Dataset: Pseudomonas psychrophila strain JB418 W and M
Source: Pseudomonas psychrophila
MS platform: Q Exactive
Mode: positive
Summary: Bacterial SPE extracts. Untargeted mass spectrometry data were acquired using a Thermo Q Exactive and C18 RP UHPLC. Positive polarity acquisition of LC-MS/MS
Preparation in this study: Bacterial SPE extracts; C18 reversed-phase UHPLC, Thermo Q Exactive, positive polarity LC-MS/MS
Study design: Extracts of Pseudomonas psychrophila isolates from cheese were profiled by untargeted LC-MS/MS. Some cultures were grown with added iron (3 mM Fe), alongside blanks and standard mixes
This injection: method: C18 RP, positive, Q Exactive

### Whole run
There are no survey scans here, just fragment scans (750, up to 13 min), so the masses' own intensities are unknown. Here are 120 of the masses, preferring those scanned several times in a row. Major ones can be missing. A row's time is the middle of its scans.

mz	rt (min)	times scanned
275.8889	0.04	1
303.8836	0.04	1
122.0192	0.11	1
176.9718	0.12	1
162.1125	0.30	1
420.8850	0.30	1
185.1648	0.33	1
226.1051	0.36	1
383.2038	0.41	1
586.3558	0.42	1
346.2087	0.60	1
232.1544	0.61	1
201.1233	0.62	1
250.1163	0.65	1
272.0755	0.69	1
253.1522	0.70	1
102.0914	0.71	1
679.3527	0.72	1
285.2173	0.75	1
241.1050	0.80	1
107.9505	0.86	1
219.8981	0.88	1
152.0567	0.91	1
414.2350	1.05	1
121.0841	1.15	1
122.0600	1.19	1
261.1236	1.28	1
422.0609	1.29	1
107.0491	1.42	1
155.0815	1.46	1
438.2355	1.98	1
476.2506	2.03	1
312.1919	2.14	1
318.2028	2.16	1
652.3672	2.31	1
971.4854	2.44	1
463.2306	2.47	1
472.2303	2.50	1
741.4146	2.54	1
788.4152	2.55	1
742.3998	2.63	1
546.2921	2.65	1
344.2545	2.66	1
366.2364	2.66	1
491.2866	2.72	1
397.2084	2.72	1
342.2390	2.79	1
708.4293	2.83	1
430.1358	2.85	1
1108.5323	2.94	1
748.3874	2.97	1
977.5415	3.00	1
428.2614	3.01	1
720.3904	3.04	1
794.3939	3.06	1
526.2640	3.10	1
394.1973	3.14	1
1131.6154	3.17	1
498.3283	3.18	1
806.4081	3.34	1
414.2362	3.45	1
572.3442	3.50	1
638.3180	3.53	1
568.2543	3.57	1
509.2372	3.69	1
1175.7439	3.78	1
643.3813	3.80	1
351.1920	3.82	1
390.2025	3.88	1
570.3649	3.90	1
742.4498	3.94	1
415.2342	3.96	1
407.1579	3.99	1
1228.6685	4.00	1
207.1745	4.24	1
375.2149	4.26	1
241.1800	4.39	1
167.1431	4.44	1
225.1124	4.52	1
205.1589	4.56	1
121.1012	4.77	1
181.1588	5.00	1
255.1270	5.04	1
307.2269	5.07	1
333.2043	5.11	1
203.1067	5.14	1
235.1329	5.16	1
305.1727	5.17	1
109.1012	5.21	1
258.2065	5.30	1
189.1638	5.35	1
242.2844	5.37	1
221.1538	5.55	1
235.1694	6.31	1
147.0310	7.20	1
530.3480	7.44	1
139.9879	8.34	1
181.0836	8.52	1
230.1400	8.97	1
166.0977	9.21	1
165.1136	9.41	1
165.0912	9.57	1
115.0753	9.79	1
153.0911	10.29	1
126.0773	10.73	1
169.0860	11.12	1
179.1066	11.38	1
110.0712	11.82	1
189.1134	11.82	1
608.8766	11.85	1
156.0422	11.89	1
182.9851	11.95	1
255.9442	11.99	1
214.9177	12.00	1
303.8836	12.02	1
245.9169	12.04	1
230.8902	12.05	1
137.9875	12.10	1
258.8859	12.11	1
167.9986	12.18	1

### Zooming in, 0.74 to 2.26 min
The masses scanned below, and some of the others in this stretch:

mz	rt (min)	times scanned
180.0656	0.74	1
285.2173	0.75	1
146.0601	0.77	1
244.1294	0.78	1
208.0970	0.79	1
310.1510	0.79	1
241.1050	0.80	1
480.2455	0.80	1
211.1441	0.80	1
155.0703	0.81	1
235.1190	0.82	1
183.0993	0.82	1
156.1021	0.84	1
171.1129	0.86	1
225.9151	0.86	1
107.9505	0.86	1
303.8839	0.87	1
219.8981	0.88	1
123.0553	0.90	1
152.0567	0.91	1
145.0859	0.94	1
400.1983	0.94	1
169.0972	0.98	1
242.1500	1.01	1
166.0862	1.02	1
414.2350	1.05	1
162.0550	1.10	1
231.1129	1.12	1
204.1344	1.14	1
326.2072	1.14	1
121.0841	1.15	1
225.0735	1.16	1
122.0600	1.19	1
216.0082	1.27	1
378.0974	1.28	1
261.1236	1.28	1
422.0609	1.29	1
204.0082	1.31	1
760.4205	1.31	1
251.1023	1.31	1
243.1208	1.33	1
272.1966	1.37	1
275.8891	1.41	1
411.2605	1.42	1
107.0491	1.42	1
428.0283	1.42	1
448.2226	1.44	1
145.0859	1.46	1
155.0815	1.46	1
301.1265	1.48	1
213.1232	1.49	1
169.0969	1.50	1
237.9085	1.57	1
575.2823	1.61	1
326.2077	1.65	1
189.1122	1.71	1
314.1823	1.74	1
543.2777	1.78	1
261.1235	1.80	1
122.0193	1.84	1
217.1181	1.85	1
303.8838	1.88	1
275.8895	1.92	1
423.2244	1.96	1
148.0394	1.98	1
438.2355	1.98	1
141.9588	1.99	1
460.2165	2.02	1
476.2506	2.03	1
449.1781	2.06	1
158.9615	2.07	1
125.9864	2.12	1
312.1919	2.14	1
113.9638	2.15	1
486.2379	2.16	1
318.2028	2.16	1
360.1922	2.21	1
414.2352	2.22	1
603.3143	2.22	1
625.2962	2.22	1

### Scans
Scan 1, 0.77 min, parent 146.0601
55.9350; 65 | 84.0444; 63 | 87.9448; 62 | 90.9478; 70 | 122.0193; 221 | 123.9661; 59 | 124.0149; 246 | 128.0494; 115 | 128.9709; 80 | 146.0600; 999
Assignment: Ion formula C9H8NO+; adduct and structure open. This scan alone may not settle the call.

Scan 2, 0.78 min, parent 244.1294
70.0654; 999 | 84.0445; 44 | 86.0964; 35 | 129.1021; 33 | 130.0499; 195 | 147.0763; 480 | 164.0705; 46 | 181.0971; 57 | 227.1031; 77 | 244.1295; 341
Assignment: Ion formula C10H18N3O4+; adduct and structure open. Likely class: Carboxylic acids and derivatives.
Peak assignments:
  244.1295 C10H18N3O4+ (precursor)
  227.1031 C10H15N2O4+ (loss of NH3)
  181.0971 C9H13N2O2+ (loss of CH5NO2)
  164.0705 C9H10NO2+
  147.0763 C5H11N2O3+ (loss of C5H7NO)
  130.0499 C5H8NO3+
  84.0445 C4H6NO+
  70.0654 C4H8N+

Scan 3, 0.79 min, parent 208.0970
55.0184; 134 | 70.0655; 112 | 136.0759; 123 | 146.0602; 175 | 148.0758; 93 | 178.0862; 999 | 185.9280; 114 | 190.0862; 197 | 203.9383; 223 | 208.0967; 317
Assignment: Ion formula C11H14NO3+; adduct and structure open.
Peak assignments:
  208.0967 C11H14NO3+ (precursor)
  190.0862 C11H12NO2+ (loss of H2O)
  178.0862 C10H12NO2+ (loss of CH2O)
  148.0758 C9H10NO+ (loss of C2H4O2)
  146.0602 C9H8NO+ (loss of C2H6O2)
  136.0759 C8H10NO+ (loss of C3H4O2)
  70.0655 C4H8N+
  55.0184 C3H3O+

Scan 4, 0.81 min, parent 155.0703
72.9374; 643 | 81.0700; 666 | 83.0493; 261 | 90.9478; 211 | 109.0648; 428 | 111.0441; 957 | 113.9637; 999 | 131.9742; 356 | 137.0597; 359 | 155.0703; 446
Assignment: Ion formula C8H11O3+; adduct and structure open.
Peak assignments:
  155.0703 C8H11O3+ (precursor)
  137.0597 C8H9O2+ (loss of H2O)
  111.0441 C6H7O2+ (loss of C2H4O)
  109.0648 C7H9O+ (loss of CH2O2)
  83.0493 C5H7O+ (loss of C3H4O2)
  81.0700 C6H9+ (loss of C2H2O3)

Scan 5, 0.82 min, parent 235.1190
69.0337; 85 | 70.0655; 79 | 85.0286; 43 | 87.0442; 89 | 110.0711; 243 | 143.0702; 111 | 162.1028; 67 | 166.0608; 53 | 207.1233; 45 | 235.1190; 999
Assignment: [M+H]+ of C11H14N4O2; best candidate, uncertain: Cyclo(his-pro), O=C1C(Cc2cnc[nH]2)N=C(O)C2CCCN12.
Peak assignments:
  235.1190 C11H15N4O2+ (precursor)
  207.1233 C10H15N4O+ (loss of CO)
  166.0608 C7H8N3O2+ (loss of C4H7N)
  162.1028 C9H12N3+ (loss of C2H3NO2)
  110.0711 C5H8N3+
  87.0442 C4H7O2+
  85.0286 C4H5O2+
  70.0655 C4H8N+
  69.0337 C4H5O+
Possible structures (probability):
  Cyclo(his-pro), O=C1C(Cc2cnc[nH]2)N=C(O)C2CCCN12 as [M+H]+, p=0.68
  Pro-His, O=C(O)C(Cc1cnc[nH]1)NC(=O)C1CCCN1 as [M+H-H2O]+, p=0.05
  something else, p=0.27

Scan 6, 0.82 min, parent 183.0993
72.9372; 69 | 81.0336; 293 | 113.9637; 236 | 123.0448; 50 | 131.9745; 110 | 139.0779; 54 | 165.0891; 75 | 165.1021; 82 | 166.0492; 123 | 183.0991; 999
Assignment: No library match. Formula: undetermined. Losses from the precursor: H2O to 165.0891.

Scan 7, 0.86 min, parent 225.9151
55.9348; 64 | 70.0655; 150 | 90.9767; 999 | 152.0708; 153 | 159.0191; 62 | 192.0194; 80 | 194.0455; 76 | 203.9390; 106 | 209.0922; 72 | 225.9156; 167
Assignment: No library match. Formula: undetermined.

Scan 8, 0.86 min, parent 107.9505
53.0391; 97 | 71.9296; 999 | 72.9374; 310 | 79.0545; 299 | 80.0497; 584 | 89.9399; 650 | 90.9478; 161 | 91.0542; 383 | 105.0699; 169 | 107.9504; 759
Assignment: Reads as iron adduct ion (FeH4O3+). This scan alone may not settle the call.

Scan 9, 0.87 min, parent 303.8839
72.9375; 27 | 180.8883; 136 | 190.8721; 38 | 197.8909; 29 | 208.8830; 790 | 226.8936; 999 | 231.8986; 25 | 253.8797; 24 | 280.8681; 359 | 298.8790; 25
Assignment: Reads as inorganic or metal-containing ion.

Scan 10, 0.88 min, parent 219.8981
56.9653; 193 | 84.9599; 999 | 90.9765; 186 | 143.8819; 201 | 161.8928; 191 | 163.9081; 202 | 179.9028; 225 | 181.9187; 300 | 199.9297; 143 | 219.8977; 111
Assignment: Reads as inorganic or metal-containing ion.

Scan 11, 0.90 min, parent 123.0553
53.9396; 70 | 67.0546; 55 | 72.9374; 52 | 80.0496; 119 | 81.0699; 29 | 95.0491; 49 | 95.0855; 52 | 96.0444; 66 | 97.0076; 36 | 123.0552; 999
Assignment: Likely Nicotinamide, NC(=O)c1cccnc1 (C6H6N2O, [M+H]+).

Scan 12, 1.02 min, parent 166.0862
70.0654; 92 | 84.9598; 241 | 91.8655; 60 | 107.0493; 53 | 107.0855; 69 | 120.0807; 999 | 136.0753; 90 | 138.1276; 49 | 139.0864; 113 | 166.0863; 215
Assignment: [M+H]+ of C9H11NO2; best candidate, uncertain: Phenylalanine, NC(Cc1ccccc1)C(=O)O.
Peak assignments:
  166.0863 C9H12NO2+ (precursor)
  136.0753 C8H10NO+ (loss of CH2O)
  120.0807 C8H10N+ (loss of CH2O2)
  107.0855 C8H11+ (loss of CHNO2)
  107.0493 C7H7O+ (loss of C2H5NO)
  70.0654 C4H8N+ (loss of C5H4O2)
Possible structures for C9H11NO2 [M+H]+ (probability):
  Phenylalanine, NC(Cc1ccccc1)C(=O)O, p=0.53
  something else, p=0.47

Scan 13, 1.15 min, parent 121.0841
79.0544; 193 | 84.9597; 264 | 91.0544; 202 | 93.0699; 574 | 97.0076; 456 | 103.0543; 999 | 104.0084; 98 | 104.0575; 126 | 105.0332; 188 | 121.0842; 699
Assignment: Ion formula C8H10N+; adduct and structure open. What was isolated is the M+1 isotope of that ion.

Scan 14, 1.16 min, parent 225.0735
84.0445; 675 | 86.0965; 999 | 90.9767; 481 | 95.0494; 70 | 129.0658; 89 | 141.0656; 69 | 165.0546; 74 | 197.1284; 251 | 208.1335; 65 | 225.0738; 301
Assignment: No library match. Formula: undetermined. Low-mass fragments fit 129.0658 C5H9N2O2+, 95.0494 C6H7O+, 84.0445 C4H6NO+.

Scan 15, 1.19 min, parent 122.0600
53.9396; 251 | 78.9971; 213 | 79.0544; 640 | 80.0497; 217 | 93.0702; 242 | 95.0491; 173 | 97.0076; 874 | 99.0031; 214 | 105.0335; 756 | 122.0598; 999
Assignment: Ion formula C7H8NO+; adduct and structure open.

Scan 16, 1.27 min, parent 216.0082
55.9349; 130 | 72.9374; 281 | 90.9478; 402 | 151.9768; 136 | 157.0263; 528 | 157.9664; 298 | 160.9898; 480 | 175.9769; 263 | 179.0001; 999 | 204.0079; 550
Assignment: Reads as iron adduct ion (FeC7H12O4+).

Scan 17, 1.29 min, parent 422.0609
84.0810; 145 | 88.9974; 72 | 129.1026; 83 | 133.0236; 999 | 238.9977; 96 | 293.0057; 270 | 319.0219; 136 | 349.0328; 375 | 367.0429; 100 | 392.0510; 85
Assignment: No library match. Formula: undetermined. Low-mass fragments fit 129.1026 C6H13N2O+, 84.0810 C5H10N+.

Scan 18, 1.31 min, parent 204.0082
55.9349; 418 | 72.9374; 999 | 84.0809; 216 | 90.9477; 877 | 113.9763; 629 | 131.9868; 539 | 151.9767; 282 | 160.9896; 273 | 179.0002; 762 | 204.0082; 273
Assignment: Reads as inorganic or metal-containing ion.

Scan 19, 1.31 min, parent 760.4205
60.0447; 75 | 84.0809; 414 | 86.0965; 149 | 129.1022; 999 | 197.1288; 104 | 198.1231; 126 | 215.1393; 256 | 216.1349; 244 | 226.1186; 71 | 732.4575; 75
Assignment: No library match. Formula: undetermined. Low-mass fragments fit 129.1022 C6H13N2O+, 86.0965 C5H12N+, 84.0809 C5H10N+, 60.0447 C2H6NO+.

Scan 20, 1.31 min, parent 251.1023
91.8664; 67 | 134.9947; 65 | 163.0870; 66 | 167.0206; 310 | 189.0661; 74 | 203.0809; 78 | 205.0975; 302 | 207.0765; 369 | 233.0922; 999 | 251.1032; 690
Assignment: C12H15N2O4+; most likely C12H14N2O4 as [M+H]+. No structure assigned.
Peak assignments:
  251.1032 C12H15N2O4+ (precursor)
  233.0922 C12H13N2O3+ (loss of H2O)
  207.0765 C10H11N2O3+ (loss of C2H4O)
  205.0975 C11H13N2O2+ (loss of CH2O2)
  203.0809 C11H11N2O2+ (loss of CH4O2)
  189.0661 C10H9N2O2+ (loss of C2H6O2)
  167.0206 C7H5NO4+•
  163.0870 C9H11N2O+ (loss of C3H4O3)

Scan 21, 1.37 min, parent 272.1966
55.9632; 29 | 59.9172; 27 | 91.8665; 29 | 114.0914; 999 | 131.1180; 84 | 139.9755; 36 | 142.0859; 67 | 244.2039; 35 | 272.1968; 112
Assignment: C13H26N3O3+; most likely C13H25N3O3 as [M+H]+. No structure assigned.
Peak assignments:
  272.1968 C13H26N3O3+ (precursor)
  142.0859 C7H12NO2+
  131.1180 C6H15N2O+
  114.0914 C6H12NO+
Possible structures for C13H25N3O3 [M+H]+ (probability):
  NC(=O)CCCCCNC(=O)CCCCCNC=O (in silico), p=0.12
  something else, p=0.88

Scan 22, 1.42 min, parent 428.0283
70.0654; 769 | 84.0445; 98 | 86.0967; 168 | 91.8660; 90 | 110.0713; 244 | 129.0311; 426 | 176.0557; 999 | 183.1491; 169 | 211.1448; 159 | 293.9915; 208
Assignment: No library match. Tentative formulas, best first: C10H15N5O10PS+, score 0.09. Low-mass fragments fit 110.0713 C5H8N3+, 86.0967 C5H12N+, 84.0445 C4H6NO+, 70.0654 C4H8N+.

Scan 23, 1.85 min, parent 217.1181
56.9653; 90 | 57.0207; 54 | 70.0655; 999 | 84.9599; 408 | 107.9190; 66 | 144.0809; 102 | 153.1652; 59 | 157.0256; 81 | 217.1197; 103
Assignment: Tentative composition C9H17N2O4+.
Peak assignments:
  217.1197 C9H17N2O4+ (precursor)
  70.0655 C4H8N+

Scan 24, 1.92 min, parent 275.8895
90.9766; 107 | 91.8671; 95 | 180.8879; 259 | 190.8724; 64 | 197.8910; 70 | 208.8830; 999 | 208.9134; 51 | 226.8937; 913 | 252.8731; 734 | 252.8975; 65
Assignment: Reads as inorganic or metal-containing ion.

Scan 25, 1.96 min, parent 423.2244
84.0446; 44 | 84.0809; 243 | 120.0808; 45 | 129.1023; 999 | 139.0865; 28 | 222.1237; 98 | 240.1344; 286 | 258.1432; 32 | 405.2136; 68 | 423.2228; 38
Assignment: [M+H]+ of C20H30N4O6; probably Glu-Lys-Phe, NCCCCC(NC(=O)C(N)CCC(=O)O)C(=O)NC(Cc1ccccc1)C(=O)O or a near isomer.
Peak assignments:
  423.2228 C20H31N4O6+ (precursor)
  405.2136 C20H29N4O5+ (loss of H2O)
  240.1344 C11H18N3O3+
  222.1237 C11H16N3O2+
  129.1023 C6H13N2O+
  120.0808 C8H10N+
  84.0809 C5H10N+
  84.0446 C4H6NO+

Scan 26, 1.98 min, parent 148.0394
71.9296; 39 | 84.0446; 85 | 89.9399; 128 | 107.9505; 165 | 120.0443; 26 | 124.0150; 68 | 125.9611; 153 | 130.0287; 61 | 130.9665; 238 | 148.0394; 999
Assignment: Ion formula C8H6NO2+; adduct and structure open. This scan alone may not settle the call.

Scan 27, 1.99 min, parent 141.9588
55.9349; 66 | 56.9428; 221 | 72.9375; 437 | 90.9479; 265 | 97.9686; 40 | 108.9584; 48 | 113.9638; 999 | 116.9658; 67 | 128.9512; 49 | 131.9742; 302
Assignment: Reads as inorganic or metal-containing ion.

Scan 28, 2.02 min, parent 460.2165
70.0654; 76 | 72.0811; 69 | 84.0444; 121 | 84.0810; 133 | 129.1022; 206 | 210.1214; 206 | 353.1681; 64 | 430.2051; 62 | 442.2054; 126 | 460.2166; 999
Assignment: Tentative composition C20H31N5NaO6+. This scan alone may not settle the call.
Peak assignments:
  460.2166 C20H31N5NaO6+ (precursor)
  442.2054 C20H29N5NaO5+ (loss of H2O)
  430.2051 C19H29N5NaO5+ (loss of CH2O)
  353.1681 C15H26N2NaO6+
  210.1214 C8H17N3NaO2+
  129.1022 C6H13N2O+
  84.0810 C5H10N+
  84.0444 C4H6NO+
  72.0811 C4H10N+
  70.0654 C4H8N+

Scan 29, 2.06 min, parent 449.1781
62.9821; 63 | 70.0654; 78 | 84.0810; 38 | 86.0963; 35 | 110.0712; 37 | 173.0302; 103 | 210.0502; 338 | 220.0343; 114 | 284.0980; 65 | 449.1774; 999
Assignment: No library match. Formula: undetermined. Low-mass fragments fit 110.0712 C5H8N3+, 86.0963 C5H12N+, 84.0810 C5H10N+, 70.0654 C4H8N+.

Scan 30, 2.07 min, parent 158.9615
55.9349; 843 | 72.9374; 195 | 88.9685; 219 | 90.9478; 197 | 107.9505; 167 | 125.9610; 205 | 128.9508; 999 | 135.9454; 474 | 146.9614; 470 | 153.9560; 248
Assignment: Reads as salt cluster ion.

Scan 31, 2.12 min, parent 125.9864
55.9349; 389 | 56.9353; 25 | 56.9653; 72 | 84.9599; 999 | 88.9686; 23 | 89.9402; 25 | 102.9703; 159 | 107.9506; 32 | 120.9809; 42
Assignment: Reads as calcium adduct ion (CaC3H4NO2+).

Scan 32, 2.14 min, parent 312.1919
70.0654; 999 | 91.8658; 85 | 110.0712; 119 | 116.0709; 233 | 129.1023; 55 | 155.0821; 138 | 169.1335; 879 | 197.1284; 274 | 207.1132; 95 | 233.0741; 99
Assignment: [M+H]+ of C15H25N3O4; a weak lead is Pro-Val-Pro, CC(C)C(NC(=O)C1CCCN1)C(=O)N1CCCC1C(=O)O or something close to it. Likely class: Carboxylic acids and derivatives.
Peak assignments:
  207.1132 C11H15N2O2+
  197.1284 C10H17N2O2+
  169.1335 C9H17N2O+
  155.0821 C7H11N2O2+
  129.1023 C6H13N2O+
  116.0709 C5H10NO2+
  110.0712 C5H8N3+
  70.0654 C4H8N+

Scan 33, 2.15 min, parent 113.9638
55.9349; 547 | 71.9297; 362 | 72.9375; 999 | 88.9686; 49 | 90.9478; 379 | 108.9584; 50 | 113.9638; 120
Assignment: Reads as inorganic or metal-containing ion.

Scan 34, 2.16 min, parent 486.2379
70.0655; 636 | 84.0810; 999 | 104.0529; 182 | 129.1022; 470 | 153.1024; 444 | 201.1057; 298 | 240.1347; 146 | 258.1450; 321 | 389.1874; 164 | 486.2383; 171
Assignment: Tentative composition C21H36N5O6S+.
Peak assignments:
  486.2383 C21H36N5O6S+ (precursor)
  258.1450 C11H20N3O4+
  240.1347 C11H18N3O3+
  201.1057 C9H17N2OS+
  153.1024 C8H13N2O+
  129.1022 C6H13N2O+
  104.0529 C4H10NS+
  84.0810 C5H10N+
  70.0655 C4H8N+
Possible structures for C21H35N5O6S [M+H]+ (probability):
  CSCCC1NC(=O)C2CCCN2C(=O)C(CCC(=O)O)NC(=O)C(CCCCN)NC1=O (in silico), p=0.07
  CSCCC1NC(=O)C2CCCN2C(=O)C(CCCCN)NC(=O)C(CCC(=O)O)NC1=O (in silico), p=0.03
  something else, p=0.90

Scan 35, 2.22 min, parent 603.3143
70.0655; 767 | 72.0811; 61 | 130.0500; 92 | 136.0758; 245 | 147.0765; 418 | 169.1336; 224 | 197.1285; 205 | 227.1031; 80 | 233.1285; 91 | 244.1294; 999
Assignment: [M+H]+ of C29H42N6O8; probably CC(C)C(N)C(=O)N1CCCC1C(=O)NC(Cc1ccc(O)cc1)C(=O)N1CCCC1C(=O)NC(CCC(N)=O)C(=O)O or a near isomer.
Peak assignments:
  244.1294 C10H18N3O4+
  233.1285 C13H17N2O2+
  197.1285 C10H17N2O2+
  169.1336 C9H17N2O+
  147.0765 C5H11N2O3+
  136.0758 C8H10NO+
  130.0500 C5H8NO3+
  72.0811 C4H10N+
  70.0655 C4H8N+

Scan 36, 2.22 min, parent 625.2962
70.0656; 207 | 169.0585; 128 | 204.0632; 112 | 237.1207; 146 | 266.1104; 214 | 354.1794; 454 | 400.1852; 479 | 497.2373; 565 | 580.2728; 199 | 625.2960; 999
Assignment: Comes out with scan 35, and the two masses fit one molecule, C29H42N6O8, as [M+H]+ there and [M+Na]+ here. [M+Na]+ of C29H42N6O8; probably CC(C)C(N)C(=O)N1CCCC1C(=O)NC(Cc1ccc(O)cc1)C(=O)N1CCCC1C(=O)NC(CCC(N)=O)C(=O)O or a near isomer.
Peak assignments:
  625.2960 C29H42N6NaO8+ (precursor)
  580.2728 C28H39N5NaO7+ (loss of CH3NO)
  497.2373 C24H34N4NaO6+
  400.1852 C19H27N3NaO5+
  354.1794 C18H25N3NaO3+
  237.1207 C10H18N2NaO3+
  204.0632 C9H11NNaO3+
  169.0585 C5H10N2NaO3+
  70.0656 C4H8N+

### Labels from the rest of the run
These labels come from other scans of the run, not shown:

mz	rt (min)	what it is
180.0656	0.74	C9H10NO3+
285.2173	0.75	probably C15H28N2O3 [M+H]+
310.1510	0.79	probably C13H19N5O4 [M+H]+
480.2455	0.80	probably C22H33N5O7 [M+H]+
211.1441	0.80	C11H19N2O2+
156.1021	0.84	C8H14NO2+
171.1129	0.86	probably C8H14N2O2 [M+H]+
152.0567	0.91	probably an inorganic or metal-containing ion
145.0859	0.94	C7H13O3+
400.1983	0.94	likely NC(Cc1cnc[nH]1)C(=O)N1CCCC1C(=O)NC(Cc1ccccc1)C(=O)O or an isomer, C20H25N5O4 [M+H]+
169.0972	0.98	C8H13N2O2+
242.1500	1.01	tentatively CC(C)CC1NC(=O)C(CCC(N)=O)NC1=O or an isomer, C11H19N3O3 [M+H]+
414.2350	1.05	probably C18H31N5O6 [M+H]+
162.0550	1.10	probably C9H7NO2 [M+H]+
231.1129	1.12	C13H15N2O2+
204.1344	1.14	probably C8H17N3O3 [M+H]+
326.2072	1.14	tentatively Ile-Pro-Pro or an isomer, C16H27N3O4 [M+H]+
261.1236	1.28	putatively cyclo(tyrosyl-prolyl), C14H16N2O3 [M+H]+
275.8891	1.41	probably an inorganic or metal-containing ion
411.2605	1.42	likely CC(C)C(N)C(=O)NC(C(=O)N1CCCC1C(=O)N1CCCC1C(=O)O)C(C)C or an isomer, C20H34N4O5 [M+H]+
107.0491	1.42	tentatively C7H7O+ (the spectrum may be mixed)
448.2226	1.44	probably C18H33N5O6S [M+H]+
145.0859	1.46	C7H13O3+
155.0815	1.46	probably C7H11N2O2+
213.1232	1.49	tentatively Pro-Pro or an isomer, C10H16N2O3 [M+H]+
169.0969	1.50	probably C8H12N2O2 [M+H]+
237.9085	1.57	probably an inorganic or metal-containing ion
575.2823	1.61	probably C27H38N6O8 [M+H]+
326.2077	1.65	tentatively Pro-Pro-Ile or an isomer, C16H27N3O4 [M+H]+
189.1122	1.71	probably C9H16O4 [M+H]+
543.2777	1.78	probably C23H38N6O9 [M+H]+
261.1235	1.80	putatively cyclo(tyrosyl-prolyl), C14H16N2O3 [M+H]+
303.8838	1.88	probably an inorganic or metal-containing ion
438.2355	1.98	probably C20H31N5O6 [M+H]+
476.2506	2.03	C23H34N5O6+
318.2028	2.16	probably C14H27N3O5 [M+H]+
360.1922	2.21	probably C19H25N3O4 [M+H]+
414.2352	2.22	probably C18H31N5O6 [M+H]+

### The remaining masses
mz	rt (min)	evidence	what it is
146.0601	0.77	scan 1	probably C9H8NO+
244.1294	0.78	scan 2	C10H18N3O4+
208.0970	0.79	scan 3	C11H14NO3+
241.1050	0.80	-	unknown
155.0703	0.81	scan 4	C8H11O3+
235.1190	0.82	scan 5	tentatively Cyclo(his-pro), C11H14N4O2 [M+H]+
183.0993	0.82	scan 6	unknown
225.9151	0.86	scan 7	unknown
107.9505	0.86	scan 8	probably an iron adduct ion
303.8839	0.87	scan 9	probably an inorganic or metal-containing ion
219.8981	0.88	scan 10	probably an inorganic or metal-containing ion
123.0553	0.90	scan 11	likely Nicotinamide, C6H6N2O [M+H]+
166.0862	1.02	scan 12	tentatively Phenylalanine, C9H11NO2 [M+H]+
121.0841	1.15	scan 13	perhaps an isotope peak of C8H10N+
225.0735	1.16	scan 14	unknown
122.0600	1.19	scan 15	probably C7H8NO+
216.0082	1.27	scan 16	probably an iron adduct ion
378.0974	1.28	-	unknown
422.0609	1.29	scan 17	unknown
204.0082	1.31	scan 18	probably an inorganic or metal-containing ion
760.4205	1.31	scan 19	unknown
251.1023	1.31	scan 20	probably C12H14N2O4 [M+H]+
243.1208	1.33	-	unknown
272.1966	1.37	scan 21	probably C13H25N3O3 [M+H]+
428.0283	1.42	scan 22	unknown
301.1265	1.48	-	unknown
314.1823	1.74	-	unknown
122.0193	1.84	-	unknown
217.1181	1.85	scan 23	tentatively C9H17N2O4+
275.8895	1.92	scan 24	probably an inorganic or metal-containing ion
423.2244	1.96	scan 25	likely Glu-Lys-Phe or an isomer, C20H30N4O6 [M+H]+
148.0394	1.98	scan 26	probably C8H6NO2+
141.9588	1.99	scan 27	probably an inorganic or metal-containing ion
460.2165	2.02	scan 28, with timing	probably [M+Na]+ of the molecule that gives 438.2355 (C20H31N5O6)
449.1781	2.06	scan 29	unknown
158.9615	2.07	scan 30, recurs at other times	probably a salt cluster ion (perhaps background, or a peak's tail)
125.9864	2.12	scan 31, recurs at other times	probably a calcium adduct ion (perhaps background, or a peak's tail)
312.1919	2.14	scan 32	tentatively Pro-Val-Pro or an isomer, C15H25N3O4 [M+H]+
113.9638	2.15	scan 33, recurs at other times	probably an inorganic or metal-containing ion (perhaps background, or a peak's tail)
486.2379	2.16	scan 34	tentatively C21H36N5O6S+
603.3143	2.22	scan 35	likely CC(C)C(N)C(=O)N1CCCC1C(=O)NC(Cc1ccc(O)cc1)C(=O)N1CCCC1C(=O)NC(CCC(N)=O)C(=O)O or an isomer, C29H42N6O8 [M+H]+
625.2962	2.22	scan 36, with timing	probably [M+Na]+ of the molecule that gives 603.3143 (C29H42N6O8)

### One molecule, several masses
- At 1.98 min, 2 masses probably come from one molecule, C20H31N5O6: 438.2355 [M+H]+ and 460.2165 [M+Na]+.
- At 2.22 min, 2 masses probably come from one molecule, likely CC(C)C(N)C(=O)N1CCCC1C(=O)NC(Cc1ccc(O)cc1)C(=O)N1CCCC1C(=O)NC(CCC(N)=O)C(=O)O or an isomer (C29H42N6O8): 603.3143 [M+H]+ and 625.2962 [M+Na]+.